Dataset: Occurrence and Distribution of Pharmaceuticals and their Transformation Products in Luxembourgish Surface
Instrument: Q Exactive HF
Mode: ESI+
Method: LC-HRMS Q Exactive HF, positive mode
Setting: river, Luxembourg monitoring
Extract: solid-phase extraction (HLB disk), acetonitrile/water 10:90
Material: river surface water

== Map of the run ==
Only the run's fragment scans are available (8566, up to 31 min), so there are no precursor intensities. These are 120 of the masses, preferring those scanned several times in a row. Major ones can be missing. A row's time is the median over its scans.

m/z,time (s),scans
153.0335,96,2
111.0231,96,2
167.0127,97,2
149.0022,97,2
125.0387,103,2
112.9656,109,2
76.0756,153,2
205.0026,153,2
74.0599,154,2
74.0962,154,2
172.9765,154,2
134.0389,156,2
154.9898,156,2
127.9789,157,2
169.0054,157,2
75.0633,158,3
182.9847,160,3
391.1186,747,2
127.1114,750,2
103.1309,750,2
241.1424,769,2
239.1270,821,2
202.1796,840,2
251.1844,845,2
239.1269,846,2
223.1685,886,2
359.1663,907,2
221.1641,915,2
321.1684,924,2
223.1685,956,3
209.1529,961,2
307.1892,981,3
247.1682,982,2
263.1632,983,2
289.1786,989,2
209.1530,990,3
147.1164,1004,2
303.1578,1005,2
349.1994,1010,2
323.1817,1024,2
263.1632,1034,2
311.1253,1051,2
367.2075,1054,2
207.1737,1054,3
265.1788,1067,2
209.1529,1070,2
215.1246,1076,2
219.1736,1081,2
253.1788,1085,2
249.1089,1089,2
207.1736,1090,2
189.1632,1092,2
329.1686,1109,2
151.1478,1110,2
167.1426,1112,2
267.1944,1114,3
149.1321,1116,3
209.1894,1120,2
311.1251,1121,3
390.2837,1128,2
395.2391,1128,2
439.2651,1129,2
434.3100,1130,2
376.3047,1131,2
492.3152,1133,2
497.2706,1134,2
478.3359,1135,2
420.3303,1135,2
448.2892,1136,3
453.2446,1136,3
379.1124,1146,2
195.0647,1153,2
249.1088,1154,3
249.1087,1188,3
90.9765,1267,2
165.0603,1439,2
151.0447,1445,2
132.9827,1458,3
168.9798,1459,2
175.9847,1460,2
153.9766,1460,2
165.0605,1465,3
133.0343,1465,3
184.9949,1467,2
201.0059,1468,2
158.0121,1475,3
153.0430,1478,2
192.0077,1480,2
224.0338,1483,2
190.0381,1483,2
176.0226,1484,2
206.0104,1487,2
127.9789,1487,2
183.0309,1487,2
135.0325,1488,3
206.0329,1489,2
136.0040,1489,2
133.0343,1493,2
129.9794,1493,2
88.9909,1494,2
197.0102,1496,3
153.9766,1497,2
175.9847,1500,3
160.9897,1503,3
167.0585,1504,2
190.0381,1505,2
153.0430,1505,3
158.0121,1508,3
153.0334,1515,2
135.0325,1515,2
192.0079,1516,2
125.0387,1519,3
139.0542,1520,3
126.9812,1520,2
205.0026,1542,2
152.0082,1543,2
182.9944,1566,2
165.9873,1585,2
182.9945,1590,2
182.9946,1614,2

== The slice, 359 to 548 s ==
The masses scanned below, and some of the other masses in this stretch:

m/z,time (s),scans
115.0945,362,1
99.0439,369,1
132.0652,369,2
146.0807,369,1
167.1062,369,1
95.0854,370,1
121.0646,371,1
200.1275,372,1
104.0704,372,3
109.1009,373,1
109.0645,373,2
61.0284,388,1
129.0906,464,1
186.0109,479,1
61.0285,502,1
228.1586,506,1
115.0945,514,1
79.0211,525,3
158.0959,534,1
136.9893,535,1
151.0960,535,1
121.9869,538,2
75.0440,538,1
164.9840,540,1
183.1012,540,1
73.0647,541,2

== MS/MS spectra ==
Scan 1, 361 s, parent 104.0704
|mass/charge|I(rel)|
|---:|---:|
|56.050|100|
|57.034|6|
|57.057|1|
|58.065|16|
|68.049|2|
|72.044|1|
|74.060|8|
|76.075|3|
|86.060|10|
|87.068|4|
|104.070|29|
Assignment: Assigned ions: 86.060 C4H8NO+, 74.060 C3H8NO+, 58.065 C3H8N+, 56.050 C3H6N+. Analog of threonine (CC(O)C(N)C(=O)O); mass difference -15.9949, -O. (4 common, 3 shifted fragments) Formula C4H9NO2, [M+H]+. Suggests one oxygen fewer (a deoxy form). Treat the relationship as a lead only.

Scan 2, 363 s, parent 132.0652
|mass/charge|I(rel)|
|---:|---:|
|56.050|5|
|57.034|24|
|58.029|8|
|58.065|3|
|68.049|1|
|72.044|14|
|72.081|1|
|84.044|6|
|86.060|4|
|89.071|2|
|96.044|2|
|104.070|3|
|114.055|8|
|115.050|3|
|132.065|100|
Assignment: Peaks explained: 114.055 C5H8NO2+, 84.044 C4H6NO+, 72.044 C3H6NO+, 58.029 C2H4NO+, 57.034 C3H5O+, 56.050 C3H6N+. C5H10NO3+; most likely C5H9NO3 as [M+H]+. No structure assigned.
Possible structures for C5H9NO3 [M+H]+ (probability):
- 0.06 [2-(hydroxymethyl)-4,5-dihydro-1,3-oxazol-4-yl]methanol, OCC1=NC(CO)CO1
- 0.06 [4-(hydroxymethyl)-5H-1,3-oxazol-4-yl]methanol, OCC1(CO)COC=N1
- 0.88 none of these

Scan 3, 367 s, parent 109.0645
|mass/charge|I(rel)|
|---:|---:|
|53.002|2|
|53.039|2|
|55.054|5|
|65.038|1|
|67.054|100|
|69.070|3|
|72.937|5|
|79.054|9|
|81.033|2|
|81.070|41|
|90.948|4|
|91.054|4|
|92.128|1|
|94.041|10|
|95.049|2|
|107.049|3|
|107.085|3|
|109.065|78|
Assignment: Assigned ions: 81.070 C6H9+, 67.054 C5H7+. Composition C7H9O+; not identified further.

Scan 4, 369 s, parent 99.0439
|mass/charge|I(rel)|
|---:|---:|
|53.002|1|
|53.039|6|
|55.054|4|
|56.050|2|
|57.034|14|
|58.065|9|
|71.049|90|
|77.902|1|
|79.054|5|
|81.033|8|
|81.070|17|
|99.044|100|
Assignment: Peaks explained: 71.049 C4H7O+, 57.034 C3H5O+. Composition C5H7O2+; not identified further.

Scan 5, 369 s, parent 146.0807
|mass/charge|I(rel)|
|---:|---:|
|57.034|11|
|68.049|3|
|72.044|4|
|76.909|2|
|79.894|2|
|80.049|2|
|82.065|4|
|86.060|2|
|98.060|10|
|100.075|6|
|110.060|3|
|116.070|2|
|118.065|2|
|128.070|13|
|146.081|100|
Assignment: Peaks explained: 128.070 C6H10NO2+, 100.075 C5H10NO+, 98.060 C5H8NO+, 82.065 C5H8N+, 72.044 C3H6NO+, 57.034 C3H5O+. Composition C6H12NO3+; not identified further.

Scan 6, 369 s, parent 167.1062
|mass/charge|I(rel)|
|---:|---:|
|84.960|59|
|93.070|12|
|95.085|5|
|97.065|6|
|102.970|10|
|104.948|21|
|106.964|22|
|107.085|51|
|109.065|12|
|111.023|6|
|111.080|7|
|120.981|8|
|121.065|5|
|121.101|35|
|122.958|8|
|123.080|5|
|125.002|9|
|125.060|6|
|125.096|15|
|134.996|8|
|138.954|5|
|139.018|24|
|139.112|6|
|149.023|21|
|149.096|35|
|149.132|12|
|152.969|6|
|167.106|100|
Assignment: Neutral losses: H2O to 149.096, C2H2O to 125.096, CH2O2 to 121.101, C2H4O2 to 107.085. Composition C10H15O2+; not identified further. This ion alone may not settle the call.

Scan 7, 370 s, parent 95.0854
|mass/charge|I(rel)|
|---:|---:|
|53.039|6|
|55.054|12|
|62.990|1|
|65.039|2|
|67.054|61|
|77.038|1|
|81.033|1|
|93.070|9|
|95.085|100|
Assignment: Assigned ions: 67.054 C5H7+, 55.054 C4H7+, 53.039 C4H5+. Composition C7H11+; not identified further.

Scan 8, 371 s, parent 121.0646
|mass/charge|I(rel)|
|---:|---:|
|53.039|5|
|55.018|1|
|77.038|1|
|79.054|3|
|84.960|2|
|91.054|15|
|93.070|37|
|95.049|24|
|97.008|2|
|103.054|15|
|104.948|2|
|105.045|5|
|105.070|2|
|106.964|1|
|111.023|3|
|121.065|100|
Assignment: Assigned ions: 103.054 C8H7+, 95.049 C6H7O+, 93.070 C7H9+. Composition C8H9O+; not identified further.

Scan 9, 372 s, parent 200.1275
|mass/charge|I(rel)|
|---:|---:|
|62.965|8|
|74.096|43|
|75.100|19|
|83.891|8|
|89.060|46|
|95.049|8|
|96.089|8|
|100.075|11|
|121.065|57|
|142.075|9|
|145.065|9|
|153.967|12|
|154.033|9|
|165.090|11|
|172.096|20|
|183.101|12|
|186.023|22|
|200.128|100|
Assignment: Fragment formulas: 121.065 C8H9O+, 89.060 C4H9O2+. Composition C10H18NO3+; not identified further. Likely class: Phenol ethers.

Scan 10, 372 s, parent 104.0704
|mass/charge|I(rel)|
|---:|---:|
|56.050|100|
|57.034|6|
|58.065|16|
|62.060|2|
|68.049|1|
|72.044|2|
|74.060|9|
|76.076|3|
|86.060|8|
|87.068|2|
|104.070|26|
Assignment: Assigned ions: 86.060 C4H8NO+, 74.060 C3H8NO+, 58.065 C3H8N+, 57.034 C3H5O+, 56.050 C3H6N+. Composition C4H10NO2+; not identified further.

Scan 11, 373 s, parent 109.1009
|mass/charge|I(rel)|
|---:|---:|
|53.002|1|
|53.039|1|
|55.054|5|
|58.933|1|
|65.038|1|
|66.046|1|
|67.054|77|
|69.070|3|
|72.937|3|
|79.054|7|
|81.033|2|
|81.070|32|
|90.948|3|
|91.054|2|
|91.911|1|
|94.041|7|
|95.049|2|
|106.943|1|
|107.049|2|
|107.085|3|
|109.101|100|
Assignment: Assigned ions: 81.070 C6H9+, 79.054 C6H7+, 67.054 C5H7+, 55.054 C4H7+. Composition C8H13+; not identified further.

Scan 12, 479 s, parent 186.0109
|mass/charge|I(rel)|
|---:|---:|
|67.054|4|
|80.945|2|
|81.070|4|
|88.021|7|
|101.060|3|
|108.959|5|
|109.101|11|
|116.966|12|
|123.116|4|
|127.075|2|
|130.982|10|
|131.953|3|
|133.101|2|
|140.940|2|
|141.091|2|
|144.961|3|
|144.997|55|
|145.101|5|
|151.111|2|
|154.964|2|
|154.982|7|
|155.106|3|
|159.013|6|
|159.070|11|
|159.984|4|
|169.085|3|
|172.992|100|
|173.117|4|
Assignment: Unassigned.

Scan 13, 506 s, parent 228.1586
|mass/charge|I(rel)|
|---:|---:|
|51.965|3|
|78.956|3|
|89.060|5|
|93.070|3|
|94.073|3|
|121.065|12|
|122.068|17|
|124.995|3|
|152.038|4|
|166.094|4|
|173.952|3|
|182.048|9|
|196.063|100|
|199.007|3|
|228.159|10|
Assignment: Low-mass fragments fit 89.060 C4H9O2+.

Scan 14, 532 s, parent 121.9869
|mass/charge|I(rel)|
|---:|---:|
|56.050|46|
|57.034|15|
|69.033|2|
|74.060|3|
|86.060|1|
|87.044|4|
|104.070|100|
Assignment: Unassigned.

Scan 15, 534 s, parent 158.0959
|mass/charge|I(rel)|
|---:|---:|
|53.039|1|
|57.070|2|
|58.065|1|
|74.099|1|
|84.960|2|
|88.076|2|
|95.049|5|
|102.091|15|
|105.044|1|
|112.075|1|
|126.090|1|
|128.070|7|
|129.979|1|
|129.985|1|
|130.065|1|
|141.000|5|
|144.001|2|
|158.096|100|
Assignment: Ion formula probably C11H12N+. This spectrum alone may not be enough to confirm it.

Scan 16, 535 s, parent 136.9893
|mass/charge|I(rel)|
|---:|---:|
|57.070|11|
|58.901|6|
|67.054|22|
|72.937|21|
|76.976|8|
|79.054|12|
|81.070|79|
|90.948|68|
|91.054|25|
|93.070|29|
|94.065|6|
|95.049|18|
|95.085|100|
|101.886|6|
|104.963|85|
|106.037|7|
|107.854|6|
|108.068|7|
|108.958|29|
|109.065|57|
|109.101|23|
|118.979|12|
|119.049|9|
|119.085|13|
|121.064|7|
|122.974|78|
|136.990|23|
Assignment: Reads as iron adduct ion (FeC2H9O3+).

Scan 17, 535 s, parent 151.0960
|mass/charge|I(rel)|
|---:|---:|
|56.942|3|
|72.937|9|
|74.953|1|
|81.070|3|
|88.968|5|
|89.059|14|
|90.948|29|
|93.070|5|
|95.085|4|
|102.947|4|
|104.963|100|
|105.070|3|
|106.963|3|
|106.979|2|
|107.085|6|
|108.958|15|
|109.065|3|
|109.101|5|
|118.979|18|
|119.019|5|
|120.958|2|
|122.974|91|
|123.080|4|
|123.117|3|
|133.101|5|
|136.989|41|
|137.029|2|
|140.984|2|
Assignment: C6H15O4+; most likely C6H14O4 as [M+H]+. No structure assigned. Some main peaks are unassigned, so the spectrum may be mixed.

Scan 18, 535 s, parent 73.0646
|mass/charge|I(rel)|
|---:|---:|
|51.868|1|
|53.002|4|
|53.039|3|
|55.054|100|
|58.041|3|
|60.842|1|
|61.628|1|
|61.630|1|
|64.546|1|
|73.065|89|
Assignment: Neutral losses: H2O to 55.054. C4H9O+; most likely C4H8O as [M+H]+. No structure assigned. Likely class: Organooxygen compounds.
Possible structures for C4H8O [M+H]+ (probability):
- 0.29 Butanone, CCC(C)=O
- 0.11 2-methylpropanal, CC(C)C=O
- 0.60 none of these

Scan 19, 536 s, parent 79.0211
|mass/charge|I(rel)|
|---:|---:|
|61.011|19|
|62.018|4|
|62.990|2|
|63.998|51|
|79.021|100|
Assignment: Neutral losses: H2O to 61.011. C2H6OS, seen as [M+H]+; assigned to Dimethyl sulfoxide, C[S+](C)[O-].
Possible structures for C2H6OS [M+H]+ (probability):
- 0.90 Dimethyl sulfoxide, C[S+](C)[O-]
- 0.10 none of these

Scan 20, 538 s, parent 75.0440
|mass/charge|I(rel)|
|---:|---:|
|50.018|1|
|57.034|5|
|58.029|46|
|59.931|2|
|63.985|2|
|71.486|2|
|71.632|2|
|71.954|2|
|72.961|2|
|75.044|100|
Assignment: Neutral losses: H2O to 57.034. Composition C3H7O2+; not identified further.

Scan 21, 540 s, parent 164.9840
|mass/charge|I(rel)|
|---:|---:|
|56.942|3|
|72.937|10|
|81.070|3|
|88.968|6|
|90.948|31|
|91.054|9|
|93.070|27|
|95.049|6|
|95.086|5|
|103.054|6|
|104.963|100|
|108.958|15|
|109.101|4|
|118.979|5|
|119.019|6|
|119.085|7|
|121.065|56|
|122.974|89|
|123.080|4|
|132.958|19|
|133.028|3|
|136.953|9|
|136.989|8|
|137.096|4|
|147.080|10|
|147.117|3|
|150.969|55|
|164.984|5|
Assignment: Reads as iron adduct ion (FeC3H9O4+).

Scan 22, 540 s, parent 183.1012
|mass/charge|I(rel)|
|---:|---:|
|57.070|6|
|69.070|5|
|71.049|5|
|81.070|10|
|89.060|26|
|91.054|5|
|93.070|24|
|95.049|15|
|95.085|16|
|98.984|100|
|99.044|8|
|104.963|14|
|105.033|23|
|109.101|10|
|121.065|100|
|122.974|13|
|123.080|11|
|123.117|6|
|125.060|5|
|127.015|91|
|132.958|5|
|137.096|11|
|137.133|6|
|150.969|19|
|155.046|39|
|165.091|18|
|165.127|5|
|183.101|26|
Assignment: Neutral losses: H2O to 165.091, CH2O2 to 137.096, C2H4O2 to 123.080. Fragment formulas: 121.065 C8H9O+, 105.033 C7H5O+, 93.070 C7H9+, 89.060 C4H9O2+. C10H15O3+; most likely C10H14O3 as [M+H]+. No structure assigned.

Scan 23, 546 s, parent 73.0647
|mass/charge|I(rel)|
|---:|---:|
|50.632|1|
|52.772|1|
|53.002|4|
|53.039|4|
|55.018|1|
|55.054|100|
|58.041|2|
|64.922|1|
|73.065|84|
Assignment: Neutral losses: H2O to 55.054. C4H9O+; most likely C4H8O as [M+H]+. No structure assigned. Likely class: Organooxygen compounds.
Possible structures for C4H8O [M+H]+ (probability):
- 0.47 Butanone, CCC(C)=O
- 0.11 2-methylpropanal, CC(C)C=O
- 0.42 none of these

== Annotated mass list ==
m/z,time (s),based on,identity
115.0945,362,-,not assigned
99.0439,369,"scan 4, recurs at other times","C5H7O2+ (perhaps background, or a peak's tail)"
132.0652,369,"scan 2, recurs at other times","probably C5H9NO3 [M+H]+ (perhaps background, or a peak's tail)"
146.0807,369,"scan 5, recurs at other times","C6H12NO3+ (perhaps background, or a peak's tail)"
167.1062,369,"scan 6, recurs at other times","probably C10H15O2+ (perhaps background, or a peak's tail)"
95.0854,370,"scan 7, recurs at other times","C7H11+ (perhaps background, or a peak's tail)"
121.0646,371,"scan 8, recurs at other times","C8H9O+ (perhaps background, or a peak's tail)"
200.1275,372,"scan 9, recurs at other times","C10H18NO3+ (perhaps background, or a peak's tail)"
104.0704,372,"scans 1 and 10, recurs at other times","probably C4H9NO2 [M+H]+ (perhaps background, or a peak's tail)"
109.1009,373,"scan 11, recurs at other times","C8H13+ (perhaps background, or a peak's tail)"
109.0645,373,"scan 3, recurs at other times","C7H9O+ (perhaps background, or a peak's tail)"
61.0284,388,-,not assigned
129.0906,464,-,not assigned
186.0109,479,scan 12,not assigned
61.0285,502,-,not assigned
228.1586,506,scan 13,not assigned
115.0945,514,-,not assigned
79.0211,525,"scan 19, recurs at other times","Dimethyl sulfoxide, C2H6OS [M+H]+, usually a lab contaminant (perhaps background, or a peak's tail)"
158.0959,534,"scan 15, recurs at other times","tentatively C11H12N+ (perhaps background, or a peak's tail)"
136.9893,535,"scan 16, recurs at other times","probably an iron adduct ion (perhaps background, or a peak's tail)"
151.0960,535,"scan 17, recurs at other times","probably C6H14O4 [M+H]+ (the spectrum may be mixed) (perhaps background, or a peak's tail)"
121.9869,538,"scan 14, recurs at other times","not assigned (perhaps background, or a peak's tail)"
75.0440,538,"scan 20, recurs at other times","probably C3H7O2+ (perhaps background, or a peak's tail)"
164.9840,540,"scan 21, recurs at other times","probably an iron adduct ion (perhaps background, or a peak's tail)"
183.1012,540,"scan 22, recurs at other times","probably C10H14O3 [M+H]+ (perhaps background, or a peak's tail)"
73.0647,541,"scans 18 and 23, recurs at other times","probably C4H8O [M+H]+ (perhaps background, or a peak's tail)"